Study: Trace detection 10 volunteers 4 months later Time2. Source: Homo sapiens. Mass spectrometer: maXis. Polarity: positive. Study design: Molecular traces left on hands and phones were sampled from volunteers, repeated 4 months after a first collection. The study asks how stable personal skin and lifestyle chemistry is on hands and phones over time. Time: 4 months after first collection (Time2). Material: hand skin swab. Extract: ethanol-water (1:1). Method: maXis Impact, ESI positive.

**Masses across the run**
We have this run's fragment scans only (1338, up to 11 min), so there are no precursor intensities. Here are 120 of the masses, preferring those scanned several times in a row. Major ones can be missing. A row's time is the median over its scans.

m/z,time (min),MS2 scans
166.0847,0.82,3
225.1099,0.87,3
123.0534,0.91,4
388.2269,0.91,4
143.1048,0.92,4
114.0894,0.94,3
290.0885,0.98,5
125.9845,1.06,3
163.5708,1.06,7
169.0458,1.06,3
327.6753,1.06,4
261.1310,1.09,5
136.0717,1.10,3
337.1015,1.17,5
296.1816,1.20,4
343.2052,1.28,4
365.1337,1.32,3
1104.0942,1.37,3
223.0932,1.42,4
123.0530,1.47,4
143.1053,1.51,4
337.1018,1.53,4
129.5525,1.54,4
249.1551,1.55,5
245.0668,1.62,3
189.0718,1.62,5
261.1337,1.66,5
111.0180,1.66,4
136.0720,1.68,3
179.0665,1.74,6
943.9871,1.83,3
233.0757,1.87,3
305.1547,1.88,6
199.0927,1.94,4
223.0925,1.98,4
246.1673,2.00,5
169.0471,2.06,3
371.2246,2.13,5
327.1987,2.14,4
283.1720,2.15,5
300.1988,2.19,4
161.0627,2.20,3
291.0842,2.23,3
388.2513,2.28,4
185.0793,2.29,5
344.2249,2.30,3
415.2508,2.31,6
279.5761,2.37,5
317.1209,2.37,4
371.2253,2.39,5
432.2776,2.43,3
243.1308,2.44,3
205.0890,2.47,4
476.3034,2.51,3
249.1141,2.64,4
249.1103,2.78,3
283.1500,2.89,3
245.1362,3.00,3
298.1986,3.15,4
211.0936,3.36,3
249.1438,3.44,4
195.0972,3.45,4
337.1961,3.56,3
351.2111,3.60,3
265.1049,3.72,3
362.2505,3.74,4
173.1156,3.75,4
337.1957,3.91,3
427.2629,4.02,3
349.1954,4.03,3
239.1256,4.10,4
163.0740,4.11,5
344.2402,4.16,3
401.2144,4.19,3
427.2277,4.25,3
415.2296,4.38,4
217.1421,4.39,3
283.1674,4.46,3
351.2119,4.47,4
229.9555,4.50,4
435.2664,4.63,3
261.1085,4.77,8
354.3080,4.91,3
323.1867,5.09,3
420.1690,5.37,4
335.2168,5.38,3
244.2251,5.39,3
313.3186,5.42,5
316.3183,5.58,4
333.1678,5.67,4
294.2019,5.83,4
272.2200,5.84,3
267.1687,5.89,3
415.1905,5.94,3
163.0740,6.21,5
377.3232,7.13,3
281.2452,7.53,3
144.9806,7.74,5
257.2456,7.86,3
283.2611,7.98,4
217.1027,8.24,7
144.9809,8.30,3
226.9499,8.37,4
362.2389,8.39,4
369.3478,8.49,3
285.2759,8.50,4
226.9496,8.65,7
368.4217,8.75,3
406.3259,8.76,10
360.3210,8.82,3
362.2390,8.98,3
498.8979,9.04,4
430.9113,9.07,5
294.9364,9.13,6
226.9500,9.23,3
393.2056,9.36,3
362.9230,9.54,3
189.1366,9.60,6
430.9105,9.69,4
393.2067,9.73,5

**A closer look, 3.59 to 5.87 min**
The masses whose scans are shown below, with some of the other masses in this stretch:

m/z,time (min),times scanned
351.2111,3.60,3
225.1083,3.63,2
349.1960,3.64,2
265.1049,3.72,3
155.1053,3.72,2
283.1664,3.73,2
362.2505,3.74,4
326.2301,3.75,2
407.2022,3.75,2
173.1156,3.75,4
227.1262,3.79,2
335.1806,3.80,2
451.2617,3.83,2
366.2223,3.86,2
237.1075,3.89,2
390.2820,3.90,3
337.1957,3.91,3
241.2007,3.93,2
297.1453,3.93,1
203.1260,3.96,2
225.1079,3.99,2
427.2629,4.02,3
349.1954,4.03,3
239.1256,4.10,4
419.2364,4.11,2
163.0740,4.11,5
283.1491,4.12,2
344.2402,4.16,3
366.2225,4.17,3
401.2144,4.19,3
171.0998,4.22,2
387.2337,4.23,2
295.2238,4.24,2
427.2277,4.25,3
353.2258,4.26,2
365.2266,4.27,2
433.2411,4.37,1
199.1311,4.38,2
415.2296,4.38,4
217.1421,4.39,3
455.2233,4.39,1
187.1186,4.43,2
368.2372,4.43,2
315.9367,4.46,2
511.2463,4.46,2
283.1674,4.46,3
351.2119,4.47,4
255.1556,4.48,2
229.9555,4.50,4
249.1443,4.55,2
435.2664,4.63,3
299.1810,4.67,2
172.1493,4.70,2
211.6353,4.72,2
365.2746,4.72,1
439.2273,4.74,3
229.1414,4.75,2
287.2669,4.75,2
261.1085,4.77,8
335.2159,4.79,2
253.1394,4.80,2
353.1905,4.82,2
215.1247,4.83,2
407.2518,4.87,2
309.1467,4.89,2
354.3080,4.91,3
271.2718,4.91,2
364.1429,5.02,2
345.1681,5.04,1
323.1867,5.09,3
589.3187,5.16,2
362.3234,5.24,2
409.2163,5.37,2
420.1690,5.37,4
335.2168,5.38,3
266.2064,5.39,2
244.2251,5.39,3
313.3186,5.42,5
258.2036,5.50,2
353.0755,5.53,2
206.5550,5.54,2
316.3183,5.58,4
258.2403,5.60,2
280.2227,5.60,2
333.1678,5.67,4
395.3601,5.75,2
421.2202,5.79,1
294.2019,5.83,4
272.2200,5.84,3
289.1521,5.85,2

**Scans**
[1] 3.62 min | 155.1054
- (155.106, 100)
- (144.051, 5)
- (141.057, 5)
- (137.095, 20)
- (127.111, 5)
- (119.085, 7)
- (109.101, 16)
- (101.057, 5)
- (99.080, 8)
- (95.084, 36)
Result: C9H15O2+; most likely C9H14O2 as [M+H]+. No structure assigned. This scan alone may not settle the call. (p = 0.83).
Peak formulas, by exact mass: 155.106: C9H15O2+ precursor; 137.095: C9H13O+ loss of H2O; 127.111: C8H15O+ loss of CO; 119.085: C9H11+ loss of 2 H2O; 109.101: C8H13+ loss of CH2O2; 99.080: C6H11O+ loss of C3H4O; 95.084: C7H11+ loss of C2H4O2
Possible structures for C9H14O2 [M+H]+ (probability): 5-pent-1-enyloxolan-2-one, CCCC=CC1CCC(=O)O1: 0.11; 5-(3-methylbut-1-enyl)oxolan-2-one, CC(C)C=CC1CCC(=O)O1: 0.03; other: 0.86

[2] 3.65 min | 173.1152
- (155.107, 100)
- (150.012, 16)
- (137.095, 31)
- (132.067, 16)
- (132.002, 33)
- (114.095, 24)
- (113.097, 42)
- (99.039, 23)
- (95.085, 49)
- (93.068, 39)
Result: Best ion formula, uncertain: C9H17O3+.

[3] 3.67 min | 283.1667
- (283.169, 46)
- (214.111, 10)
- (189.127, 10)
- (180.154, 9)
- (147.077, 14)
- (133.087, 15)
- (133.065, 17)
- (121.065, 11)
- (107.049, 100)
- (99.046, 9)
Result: Best ion formula, uncertain: C19H23O2+. (p = 0.59).
Peak formulas, by exact mass: 283.169: C19H23O2+ precursor; 189.127: C13H17O+ loss of C6H6O; 133.065: C9H9O+; 121.065: C8H9O+; 107.049: C7H7O+

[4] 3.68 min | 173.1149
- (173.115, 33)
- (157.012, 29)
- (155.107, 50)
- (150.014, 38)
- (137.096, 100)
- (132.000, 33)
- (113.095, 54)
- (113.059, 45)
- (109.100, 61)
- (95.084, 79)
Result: Best ion formula, uncertain: C9H17O3+. This scan alone may not settle the call. (p = 0.73).
Peak formulas, by exact mass: 173.115: C9H17O3+ precursor; 155.107: C9H15O2+ loss of H2O; 137.096: C9H13O+ loss of 2 H2O; 113.095: C7H13O+ loss of C2H4O2; 113.059: C6H9O2+ loss of C3H8O; 109.100: C8H13+ loss of CH2O2 + H2O; 95.084: C7H11+ loss of C2H6O3

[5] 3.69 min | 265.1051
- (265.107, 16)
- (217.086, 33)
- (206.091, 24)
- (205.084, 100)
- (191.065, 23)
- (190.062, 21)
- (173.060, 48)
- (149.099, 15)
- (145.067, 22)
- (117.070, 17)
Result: Best ion formula, uncertain: C14H17O5+. This scan alone may not settle the call. (p = 0.83).
Peak formulas, by exact mass: 265.107: C14H17O5+ precursor; 217.086: C13H13O3+ loss of CH4O2; 205.084: C12H13O3+ loss of C2H4O2; 173.060: C11H9O2+ loss of C3H8O3; 117.070: C9H9+

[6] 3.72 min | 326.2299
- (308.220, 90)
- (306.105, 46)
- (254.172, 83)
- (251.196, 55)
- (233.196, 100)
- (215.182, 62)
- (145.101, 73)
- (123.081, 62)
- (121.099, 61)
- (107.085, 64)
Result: Best ion formula, uncertain: C18H32NO4+.

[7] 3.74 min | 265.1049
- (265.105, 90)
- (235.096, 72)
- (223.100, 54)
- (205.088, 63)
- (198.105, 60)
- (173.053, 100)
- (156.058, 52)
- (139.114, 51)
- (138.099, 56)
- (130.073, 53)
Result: Ion formula C14H17O5+; adduct and structure open. This scan alone may not settle the call. Much of the strong signal is not assigned to this ion.

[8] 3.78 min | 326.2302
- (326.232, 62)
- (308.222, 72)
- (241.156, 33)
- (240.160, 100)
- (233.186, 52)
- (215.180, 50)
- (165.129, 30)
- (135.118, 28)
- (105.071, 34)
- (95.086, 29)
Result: Best ion formula, uncertain: C18H32NO4+. (p = 0.59).
Peak formulas, by exact mass: 326.232: C18H32NO4+ precursor; 308.222: C18H30NO3+ loss of H2O; 241.156: C17H21O+; 240.160: C13H22NO3+ loss of C5H10O; 215.180: C16H23+; 165.129: C11H17O+; 135.118: C10H15+; 105.071: C8H9+; 95.086: C7H11+

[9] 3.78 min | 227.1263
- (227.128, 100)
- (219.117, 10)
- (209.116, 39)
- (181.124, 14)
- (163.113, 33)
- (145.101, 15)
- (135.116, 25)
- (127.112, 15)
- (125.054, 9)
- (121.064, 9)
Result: Best ion formula, uncertain: C12H19O4+.

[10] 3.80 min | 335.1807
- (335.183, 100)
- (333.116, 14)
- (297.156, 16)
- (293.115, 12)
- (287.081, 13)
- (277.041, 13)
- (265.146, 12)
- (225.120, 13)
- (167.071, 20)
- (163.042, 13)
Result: Best ion formula, uncertain: C17H28NaO5+. The call may need more than this one scan. Much of the strong signal is not assigned to this ion.

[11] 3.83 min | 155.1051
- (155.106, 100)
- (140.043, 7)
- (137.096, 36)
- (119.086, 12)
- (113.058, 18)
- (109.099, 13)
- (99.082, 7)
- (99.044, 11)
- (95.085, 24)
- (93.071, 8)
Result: Ion formula C9H15O2+; adduct and structure open. (p = 0.97).
Peak formulas, by exact mass: 155.106: C9H15O2+ precursor; 137.096: C9H13O+ loss of H2O; 119.086: C9H11+ loss of 2 H2O; 113.058: C6H9O2+ loss of C3H6; 109.099: C8H13+ loss of CH2O2; 99.082: C6H11O+ loss of C3H4O; 99.044: C5H7O2+ loss of C4H8; 95.085: C7H11+ loss of C2H4O2; 93.071: C7H9+ loss of C2H6O2
Possible structures for C9H14O2 [M+H]+ (probability): 5-pentyl-3H-furan-2-one, CCCCCC1=CCC(=O)O1: 0.06; Octahydrocoumarin, trans-(-)-, O=C1CCC2CCCCC2O1: 0.05; other: 0.89

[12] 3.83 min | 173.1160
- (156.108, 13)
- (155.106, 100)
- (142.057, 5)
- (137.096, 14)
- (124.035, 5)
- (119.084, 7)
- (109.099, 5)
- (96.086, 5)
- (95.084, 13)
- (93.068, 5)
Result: C9H17O3+; most likely C9H16O3 as [M+H]+. No structure assigned. (p = 0.93).
Peak formulas, by exact mass: 155.106: C9H15O2+ loss of H2O; 137.096: C9H13O+ loss of 2 H2O; 119.084: C9H11+ loss of 3 H2O; 95.084: C7H11+ loss of C2H6O3; 93.068: C7H9+
Possible structures for C9H16O3 [M+H]+ (probability): Hexacyclonate, O=C(O)CC1(CO)CCCCC1: 0.24; 6-(2-hydroxybutyl)oxan-2-one, CCC(O)CC1CCCC(=O)O1: 0.09; FA 9:1+1O, O=CCCCCCCCC(=O)O: 0.08; 8-oxo-nonanoic acid, CC(=O)CCCCCCC(=O)O: 0.07; other: 0.52

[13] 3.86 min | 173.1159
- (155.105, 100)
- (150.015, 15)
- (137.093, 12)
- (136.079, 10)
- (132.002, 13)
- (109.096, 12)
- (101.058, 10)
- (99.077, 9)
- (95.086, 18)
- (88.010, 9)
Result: Best ion formula, uncertain: C9H17O3+. (p = 0.62).
Peak formulas, by exact mass: 155.105: C9H15O2+ loss of H2O; 95.086: C7H11+ loss of C2H6O3

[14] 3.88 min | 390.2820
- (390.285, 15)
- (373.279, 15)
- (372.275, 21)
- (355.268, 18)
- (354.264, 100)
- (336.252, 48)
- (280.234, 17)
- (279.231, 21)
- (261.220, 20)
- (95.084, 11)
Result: C20H40NO6+; most likely C20H39NO6 as [M+H]+. No structure assigned. (p = 0.90). Class: Carboxylic acids and derivatives.
Peak formulas, by exact mass: 390.285: C20H40NO6+ precursor; 372.275: C20H38NO5+ loss of H2O; 354.264: C20H36NO4+ loss of 2 H2O; 336.252: C20H34NO3+ loss of 3 H2O; 279.231: C18H31O2+; 261.220: C18H29O+; 95.084: C7H11+
Possible structures for C20H39NO6 [M+H]+ (probability): O=C(O)CNC(=O)CCCCCCCC(O)C(O)CCCCCCCCO (in silico): 0.15; CCCCCCC(O)CC(O)C(O)CCCCCCCC(=O)NCC(=O)O (in silico): 0.03; other: 0.82

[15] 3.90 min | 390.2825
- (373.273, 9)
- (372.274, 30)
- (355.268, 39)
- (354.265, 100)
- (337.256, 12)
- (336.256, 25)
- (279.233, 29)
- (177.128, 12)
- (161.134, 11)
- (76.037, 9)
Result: C20H40NO6+; most likely C20H39NO6 as [M+H]+. No structure assigned. (p = 0.92).
Peak formulas, by exact mass: 372.274: C20H38NO5+ loss of H2O; 354.265: C20H36NO4+ loss of 2 H2O; 336.256: C20H34NO3+ loss of 3 H2O; 279.233: C18H31O2+; 177.128: C12H17O+; 161.134: C12H17+
Possible structures for C20H39NO6 [M+H]+ (probability): O=C(O)CNC(=O)CCCCCCCC(O)C(O)CCCCCCCCO (in silico): 0.15; CCCCCCC(O)CC(O)C(O)CCCCCCCC(=O)NCC(=O)O (in silico): 0.03; other: 0.82

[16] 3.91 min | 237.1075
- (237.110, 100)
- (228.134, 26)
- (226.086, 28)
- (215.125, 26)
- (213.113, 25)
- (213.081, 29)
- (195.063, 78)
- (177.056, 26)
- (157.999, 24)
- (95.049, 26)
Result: Best ion formula, uncertain: C11H18NaO4+. Another ion of the same compound would help confirm this. Much of the strong signal is not assigned to this ion.

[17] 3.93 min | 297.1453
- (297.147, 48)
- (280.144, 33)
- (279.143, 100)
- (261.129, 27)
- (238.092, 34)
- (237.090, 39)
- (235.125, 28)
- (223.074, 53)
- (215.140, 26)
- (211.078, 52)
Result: Best ion formula, uncertain: C19H21O3+. The call may need more than this one scan. Much of the strong signal is not assigned to this ion.

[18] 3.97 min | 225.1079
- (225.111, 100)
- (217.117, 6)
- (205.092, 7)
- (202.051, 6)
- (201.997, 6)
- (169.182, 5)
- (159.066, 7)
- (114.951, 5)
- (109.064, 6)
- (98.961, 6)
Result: Best ion formula, uncertain: C10H18NaO4+. Another ion of the same compound would help confirm this.

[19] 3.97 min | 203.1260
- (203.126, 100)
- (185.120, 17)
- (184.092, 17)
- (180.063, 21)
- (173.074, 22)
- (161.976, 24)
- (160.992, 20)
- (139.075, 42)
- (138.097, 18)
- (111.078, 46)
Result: Best ion formula, uncertain: C10H19O4+. This scan alone may not settle the call. Much of the strong signal is not assigned to this ion.

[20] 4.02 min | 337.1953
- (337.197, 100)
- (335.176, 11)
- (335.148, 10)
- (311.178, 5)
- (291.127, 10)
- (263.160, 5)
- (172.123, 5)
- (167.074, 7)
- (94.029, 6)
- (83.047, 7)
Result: Best ion formula, uncertain: C17H30NaO5+. The call may need more than this one scan.

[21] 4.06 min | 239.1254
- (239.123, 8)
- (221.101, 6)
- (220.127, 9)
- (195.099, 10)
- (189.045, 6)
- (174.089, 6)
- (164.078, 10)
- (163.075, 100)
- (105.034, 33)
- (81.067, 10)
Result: C13H19O4+; most likely C13H18O4 as [M+H]+. No structure assigned. (p = 0.90). Class: Benzene and substituted derivatives. This scan alone may not settle the call.
Peak formulas, by exact mass: 195.099: C11H15O3+ loss of C2H4O; 163.075: C10H11O2+ loss of C3H8O2; 105.034: C7H5O+

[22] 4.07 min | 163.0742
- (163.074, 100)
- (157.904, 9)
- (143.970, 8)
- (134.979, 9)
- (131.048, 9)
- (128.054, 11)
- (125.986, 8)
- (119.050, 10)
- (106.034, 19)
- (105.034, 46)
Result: Ion formula C10H11O2+; adduct and structure open. This scan alone may not settle the call.

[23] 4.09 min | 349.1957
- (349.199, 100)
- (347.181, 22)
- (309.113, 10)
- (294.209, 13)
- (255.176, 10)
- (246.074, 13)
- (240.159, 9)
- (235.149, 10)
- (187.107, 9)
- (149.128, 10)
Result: Best ion formula, uncertain: C18H30NaO5+. Another ion of the same compound would help confirm this.

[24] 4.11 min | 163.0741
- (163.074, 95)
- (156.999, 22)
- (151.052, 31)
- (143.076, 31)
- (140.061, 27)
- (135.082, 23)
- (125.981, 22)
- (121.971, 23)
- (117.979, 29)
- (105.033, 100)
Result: Ion formula C10H11O2+; adduct and structure open. This scan alone may not settle the call.

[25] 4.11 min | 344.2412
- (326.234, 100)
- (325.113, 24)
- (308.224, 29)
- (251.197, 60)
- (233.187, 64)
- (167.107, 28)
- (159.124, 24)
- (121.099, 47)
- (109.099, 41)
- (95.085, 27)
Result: Best ion formula, uncertain: C18H34NO5+.

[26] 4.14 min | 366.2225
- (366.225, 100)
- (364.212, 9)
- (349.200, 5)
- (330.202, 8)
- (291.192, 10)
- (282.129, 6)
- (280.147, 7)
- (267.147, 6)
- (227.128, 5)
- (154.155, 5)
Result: Best ion formula, uncertain: C18H33NNaO5+. Another ion of the same compound would help confirm this. (p = 0.78).
Peak formulas, by exact mass: 366.225: C18H33NNaO5+ precursor; 349.200: C18H30NaO5+ loss of NH3; 291.192: C16H28NaO3+ loss of C2H5NO2; 282.129: C12H21NNaO5+ loss of C6H12

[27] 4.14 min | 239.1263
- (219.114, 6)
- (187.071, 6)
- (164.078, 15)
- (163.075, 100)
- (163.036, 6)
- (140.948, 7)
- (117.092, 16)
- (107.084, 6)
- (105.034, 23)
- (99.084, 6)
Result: Best ion formula, uncertain: C13H19O4+. (p = 0.65). Class: Benzene and substituted derivatives.
Peak formulas, by exact mass: 163.075: C10H11O2+ loss of C3H8O2; 117.092: C6H13O2+; 107.084: C8H11+; 105.034: C7H5O+
Possible structures for C13H18O4 [M+H]+ (probability): 1-(2-hydroxypropoxy)propan-2-yl benzoate, CC(O)COCC(C)OC(=O)c1ccccc1: 0.38; 1-(1-hydroxypropan-2-yloxy)propan-2-yl benzoate, CC(CO)OCC(C)OC(=O)c1ccccc1: 0.07; other: 0.55

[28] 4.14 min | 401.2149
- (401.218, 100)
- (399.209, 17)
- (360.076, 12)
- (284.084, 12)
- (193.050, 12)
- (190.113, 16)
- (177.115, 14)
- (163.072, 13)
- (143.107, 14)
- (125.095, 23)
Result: Best ion formula, uncertain: C20H33O8+. Another ion of the same compound would help confirm this.

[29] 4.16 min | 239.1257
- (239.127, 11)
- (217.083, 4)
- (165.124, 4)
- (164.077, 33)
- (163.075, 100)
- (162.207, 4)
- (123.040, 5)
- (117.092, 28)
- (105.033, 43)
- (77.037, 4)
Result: C13H19O4+; most likely C13H18O4 as [M+H]+. No structure assigned. This scan alone may not settle the call. (p = 0.82).
Peak formulas, by exact mass: 239.127: C13H19O4+ precursor; 163.075: C10H11O2+ loss of C3H8O2; 117.092: C6H13O2+; 105.033: C7H5O+
Possible structures for C13H18O4 [M+H]+ (probability): 1-(2-hydroxypropoxy)propan-2-yl benzoate, CC(O)COCC(C)OC(=O)c1ccccc1: 0.16; 1-(1-hydroxypropan-2-yloxy)propan-2-yl benzoate, CC(CO)OCC(C)OC(=O)c1ccccc1: 0.07; 2-(2-hydroxypropoxy)propyl benzoate, CC(O)COC(C)COC(=O)c1ccccc1: 0.07; 3-(3-hydroxypropoxy)propyl benzoate, O=C(OCCCOCCCO)c1ccccc1: 0.05; 2-(1-hydroxypropan-2-yloxy)propyl benzoate, CC(CO)OC(C)COC(=O)c1ccccc1: 0.04; other: 0.61

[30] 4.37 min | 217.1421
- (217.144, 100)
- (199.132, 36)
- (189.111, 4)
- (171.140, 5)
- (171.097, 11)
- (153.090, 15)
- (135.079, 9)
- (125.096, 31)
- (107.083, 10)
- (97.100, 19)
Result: C11H21O4+; most likely C11H20O4 as [M+H]+. No structure assigned. (p = 0.90).
Peak formulas, by exact mass: 217.144: C11H21O4+ precursor; 199.132: C11H19O3+ loss of H2O; 189.111: C9H17O4+ loss of C2H4; 171.140: C10H19O2+ loss of CH2O2; 153.090: C9H13O2+; 135.079: C9H11O+; 125.096: C8H13O+ loss of C3H8O3; 97.100: C7H13+
Possible structures for C11H20O4 [M+H]+ (probability): azelaic acid monoethyl ester, CCOC(=O)CCCCCCCC(=O)O: 0.54; Undecanedioic acid, O=C(O)CCCCCCCCCC(=O)O: 0.03; other: 0.43

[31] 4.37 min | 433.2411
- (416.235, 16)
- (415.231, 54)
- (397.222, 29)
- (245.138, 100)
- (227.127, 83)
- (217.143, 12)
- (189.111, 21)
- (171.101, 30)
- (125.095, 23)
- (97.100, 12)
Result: Best ion formula, uncertain: C21H37O9+.
Peak formulas, by exact mass: 415.231: C21H35O8+ loss of H2O; 397.222: C21H33O7+ loss of 2 H2O; 245.138: C12H21O5+; 227.127: C12H19O4+; 217.143: C11H21O4+; 189.111: C9H17O4+; 171.101: C9H15O3+; 125.095: C8H13O+; 97.100: C7H13+

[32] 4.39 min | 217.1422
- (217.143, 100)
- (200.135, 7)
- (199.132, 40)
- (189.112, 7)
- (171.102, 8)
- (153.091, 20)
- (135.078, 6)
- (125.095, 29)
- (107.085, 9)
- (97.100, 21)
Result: C11H21O4+; most likely C11H20O4 as [M+H]+. No structure assigned. (p = 0.90).
Peak formulas, by exact mass: 217.143: C11H21O4+ precursor; 199.132: C11H19O3+ loss of H2O; 189.112: C9H17O4+ loss of C2H4; 171.102: C9H15O3+ loss of C2H6O; 153.091: C9H13O2+; 125.095: C8H13O+ loss of C3H8O3; 107.085: C8H11+; 97.100: C7H13+
Possible structures for C11H20O4 [M+H]+ (probability): azelaic acid monoethyl ester, CCOC(=O)CCCCCCCC(=O)O: 0.54; Undecanedioic acid, O=C(O)CCCCCCCCCC(=O)O: 0.03; other: 0.43

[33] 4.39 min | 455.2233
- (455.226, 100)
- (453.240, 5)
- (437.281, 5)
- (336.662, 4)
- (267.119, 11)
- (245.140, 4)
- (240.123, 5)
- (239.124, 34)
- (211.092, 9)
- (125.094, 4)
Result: Best ion formula, uncertain: C21H36NaO9+.
Peak formulas, by exact mass: 455.226: C21H36NaO9+ precursor; 245.140: C12H21O5+; 239.124: C11H20NaO4+; 211.092: C9H16NaO4+; 125.094: C6H14NaO+

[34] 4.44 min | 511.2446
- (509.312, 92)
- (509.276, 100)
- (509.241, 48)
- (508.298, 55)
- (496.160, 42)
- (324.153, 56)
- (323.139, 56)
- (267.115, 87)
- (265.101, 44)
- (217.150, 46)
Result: Best ion formula, uncertain: C22H35N6O8+. The call may need more than this one scan. (p = 0.62).
Peak formulas, by exact mass: 323.139: C19H19N2O3+

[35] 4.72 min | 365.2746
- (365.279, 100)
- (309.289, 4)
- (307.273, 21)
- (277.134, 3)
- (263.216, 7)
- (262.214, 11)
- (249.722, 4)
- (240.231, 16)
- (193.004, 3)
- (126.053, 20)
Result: [M+Na]+ of C19H38N2O3: Lauramidopropyl betaine, CCCCCCCCCCCC(=O)NCCC[N+](C)(C)CC(=O)[O-], or an isomer much like it. (p = 1.00).
Peak formulas, by exact mass: 365.279: C19H38N2NaO3+ precursor; 240.231: C15H30NO+

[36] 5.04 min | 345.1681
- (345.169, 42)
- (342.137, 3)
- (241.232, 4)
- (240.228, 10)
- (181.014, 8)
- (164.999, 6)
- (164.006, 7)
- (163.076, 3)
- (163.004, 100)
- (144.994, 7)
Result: C15H30NaO5S+; most likely C15H30O5S as [M+Na]+. No structure assigned. (p = 0.93)

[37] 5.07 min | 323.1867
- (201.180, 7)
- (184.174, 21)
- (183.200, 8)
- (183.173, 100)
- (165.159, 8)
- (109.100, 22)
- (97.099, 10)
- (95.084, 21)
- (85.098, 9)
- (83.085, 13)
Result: Appears at about the same time as scan 36, and together they fit one molecule, C15H30O5S, as [M+Na]+ there and [M+H]+ here. So this ion is probably C15H31O5S+.
Peak formulas, by exact mass: 183.173: C12H23O+; 109.100: C8H13+; 95.084: C7H11+; 83.085: C6H11+
Possible structures for C15H30O5S [M+H]+ (probability): 3-dodecanoyloxypropane-1-sulfonic acid, CCCCCCCCCCCC(=O)OCCCS(=O)(=O)O: 0.23; other: 0.77

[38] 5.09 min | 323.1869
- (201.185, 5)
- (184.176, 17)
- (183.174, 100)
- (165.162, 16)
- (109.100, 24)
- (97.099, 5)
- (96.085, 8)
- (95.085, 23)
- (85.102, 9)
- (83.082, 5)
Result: Appears at about the same time as scan 36, and together they fit one molecule, C15H30O5S, as [M+Na]+ there and [M+H]+ here. So this ion is probably C15H31O5S+.
Peak formulas, by exact mass: 201.185: C12H25O2+; 183.174: C12H23O+; 165.162: C12H21+; 109.100: C8H13+; 95.085: C7H11+; 85.102: C6H13+
Possible structures for C15H30O5S [M+H]+ (probability): 3-dodecanoyloxypropane-1-sulfonic acid, CCCCCCCCCCCC(=O)OCCCS(=O)(=O)O: 0.23; other: 0.77

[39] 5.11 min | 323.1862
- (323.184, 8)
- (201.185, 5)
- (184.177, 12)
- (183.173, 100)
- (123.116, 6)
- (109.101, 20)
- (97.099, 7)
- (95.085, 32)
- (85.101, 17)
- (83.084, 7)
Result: Elutes with scan 36, and together they fit one molecule, C15H30O5S, as [M+Na]+ there and [M+H]+ here. The ion is then C15H31O5S+.
Peak formulas, by exact mass: 201.185: C12H25O2+; 183.173: C12H23O+; 123.116: C9H15+; 109.101: C8H13+; 95.085: C7H11+; 85.101: C6H13+; 83.084: C6H11+
Possible structures for C15H30O5S [M+H]+ (probability): 3-dodecanoyloxypropane-1-sulfonic acid, CCCCCCCCCCCC(=O)OCCCS(=O)(=O)O: 0.23; other: 0.77

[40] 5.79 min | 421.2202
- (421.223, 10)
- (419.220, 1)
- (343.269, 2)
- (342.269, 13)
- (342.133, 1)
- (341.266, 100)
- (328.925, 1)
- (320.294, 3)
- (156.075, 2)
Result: C18H38NaO7S+; most likely C18H38O7S as [M+Na]+. No structure assigned. (p = 0.99).
Peak formulas, by exact mass: 421.223: C18H38NaO7S+ precursor; 341.266: C18H38NaO4+ loss of SO3
Possible structures for C18H38O7S [M+Na]+ (probability): 2-[2-(2-dodecoxyethoxy)ethoxy]ethyl hydrogen sulfate, CCCCCCCCCCCCOCCOCCOCCOS(=O)(=O)O: 0.46; other: 0.54

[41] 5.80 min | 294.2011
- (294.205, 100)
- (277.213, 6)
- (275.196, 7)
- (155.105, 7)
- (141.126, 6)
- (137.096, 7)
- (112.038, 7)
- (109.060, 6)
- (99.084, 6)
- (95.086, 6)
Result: Ion formula C15H29NNaO3+; adduct and structure open. Another ion of the same compound would help confirm this.

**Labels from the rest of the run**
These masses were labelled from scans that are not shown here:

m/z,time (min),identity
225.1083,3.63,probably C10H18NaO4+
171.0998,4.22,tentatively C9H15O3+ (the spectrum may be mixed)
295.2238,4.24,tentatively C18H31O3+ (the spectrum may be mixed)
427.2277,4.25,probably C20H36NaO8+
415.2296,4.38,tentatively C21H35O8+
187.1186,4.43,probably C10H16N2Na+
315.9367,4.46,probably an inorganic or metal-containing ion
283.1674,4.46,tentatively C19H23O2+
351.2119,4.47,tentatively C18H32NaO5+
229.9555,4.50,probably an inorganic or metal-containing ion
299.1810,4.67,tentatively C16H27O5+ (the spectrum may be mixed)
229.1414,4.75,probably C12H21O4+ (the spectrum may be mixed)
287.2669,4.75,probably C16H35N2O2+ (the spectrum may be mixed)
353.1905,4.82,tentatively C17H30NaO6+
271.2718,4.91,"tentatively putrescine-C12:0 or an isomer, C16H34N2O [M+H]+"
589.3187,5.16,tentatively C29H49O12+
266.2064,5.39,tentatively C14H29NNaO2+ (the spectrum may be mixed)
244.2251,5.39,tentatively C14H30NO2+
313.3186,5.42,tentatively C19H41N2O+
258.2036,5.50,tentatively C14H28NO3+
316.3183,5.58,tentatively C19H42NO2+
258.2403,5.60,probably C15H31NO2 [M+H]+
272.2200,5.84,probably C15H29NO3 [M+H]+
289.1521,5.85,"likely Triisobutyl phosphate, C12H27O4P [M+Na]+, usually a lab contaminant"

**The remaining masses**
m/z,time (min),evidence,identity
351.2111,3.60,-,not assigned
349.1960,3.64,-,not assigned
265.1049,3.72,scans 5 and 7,tentatively C14H17O5+
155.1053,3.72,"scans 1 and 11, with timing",probably [M+H-H2O]+ of the molecule that gives 173.1156 (C9H16O3)
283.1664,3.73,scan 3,tentatively C19H23O2+
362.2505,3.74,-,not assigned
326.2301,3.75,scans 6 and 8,tentatively C18H32NO4+
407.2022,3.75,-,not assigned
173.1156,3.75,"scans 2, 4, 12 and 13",probably C9H16O3 [M+H]+
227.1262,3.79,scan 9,tentatively C12H19O4+
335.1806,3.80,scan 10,tentatively C17H28NaO5+ (the spectrum may be mixed)
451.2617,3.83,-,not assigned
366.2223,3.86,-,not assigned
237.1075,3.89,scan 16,tentatively C11H18NaO4+ (the spectrum may be mixed)
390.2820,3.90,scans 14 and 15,probably C20H39NO6 [M+H]+
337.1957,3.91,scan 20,tentatively C17H30NaO5+
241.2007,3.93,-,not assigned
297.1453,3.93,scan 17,tentatively C19H21O3+ (the spectrum may be mixed)
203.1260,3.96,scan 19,tentatively C10H19O4+ (the spectrum may be mixed)
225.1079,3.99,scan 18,tentatively C10H18NaO4+
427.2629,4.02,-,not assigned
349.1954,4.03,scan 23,tentatively C18H30NaO5+
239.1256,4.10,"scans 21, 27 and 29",probably C13H18O4 [M+H]+
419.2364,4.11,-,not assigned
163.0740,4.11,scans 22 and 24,probably C10H11O2+
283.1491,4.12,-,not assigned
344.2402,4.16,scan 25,tentatively C18H34NO5+
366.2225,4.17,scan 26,tentatively C18H33NNaO5+
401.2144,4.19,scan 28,tentatively C20H33O8+
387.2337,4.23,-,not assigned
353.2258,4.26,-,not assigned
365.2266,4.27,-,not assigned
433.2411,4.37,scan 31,tentatively C21H37O9+
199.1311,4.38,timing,probably [M+H-H2O]+ of the molecule that gives 217.1421 (C11H20O4)
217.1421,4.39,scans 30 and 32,probably C11H20O4 [M+H]+
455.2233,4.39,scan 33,tentatively C21H36NaO9+
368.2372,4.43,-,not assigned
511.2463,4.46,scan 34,tentatively C22H35N6O8+
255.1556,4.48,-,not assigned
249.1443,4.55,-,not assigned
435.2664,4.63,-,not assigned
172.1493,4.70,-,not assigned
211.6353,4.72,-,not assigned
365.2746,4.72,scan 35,"Lauramidopropyl betaine or an isomer, C19H38N2O3 [M+Na]+, usually a lab contaminant"
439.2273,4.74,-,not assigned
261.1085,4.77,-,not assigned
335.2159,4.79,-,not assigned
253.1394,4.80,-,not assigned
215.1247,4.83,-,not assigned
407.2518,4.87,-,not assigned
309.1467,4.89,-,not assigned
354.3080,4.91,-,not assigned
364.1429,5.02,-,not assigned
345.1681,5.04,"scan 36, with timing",probably [M+Na]+ of the molecule that gives 323.1867 (C15H30O5S)
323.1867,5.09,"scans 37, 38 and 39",probably C15H30O5S [M+H]+
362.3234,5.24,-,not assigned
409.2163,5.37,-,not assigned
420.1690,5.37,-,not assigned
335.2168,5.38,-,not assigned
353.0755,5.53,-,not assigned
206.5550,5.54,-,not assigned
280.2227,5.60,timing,probably [M+Na]+ of the molecule that gives 258.2403 (C15H31NO2)
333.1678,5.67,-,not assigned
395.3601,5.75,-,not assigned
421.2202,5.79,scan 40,probably C18H38O7S [M+Na]+
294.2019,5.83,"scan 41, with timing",probably [M+Na]+ of the molecule that gives 272.2200 (C15H29NO3)

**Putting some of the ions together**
- At 3.75 min, 2 masses probably come from one molecule, C9H16O3: 173.1156 [M+H]+ and 155.1053 [M+H-H2O]+.
- At 4.39 min, 2 masses probably come from one molecule, C11H20O4: 217.1421 [M+H]+ and 199.1311 [M+H-H2O]+.
- At 5.09 min, 2 masses probably come from one molecule, C15H30O5S: 323.1867 [M+H]+ and 345.1681 [M+Na]+.
- At 5.60 min, 2 masses probably come from one molecule, C15H31NO2: 258.2403 [M+H]+ and 280.2227 [M+Na]+.
- At 5.84 min, 2 masses probably come from one molecule, C15H29NO3: 272.2200 [M+H]+ and 294.2019 [M+Na]+.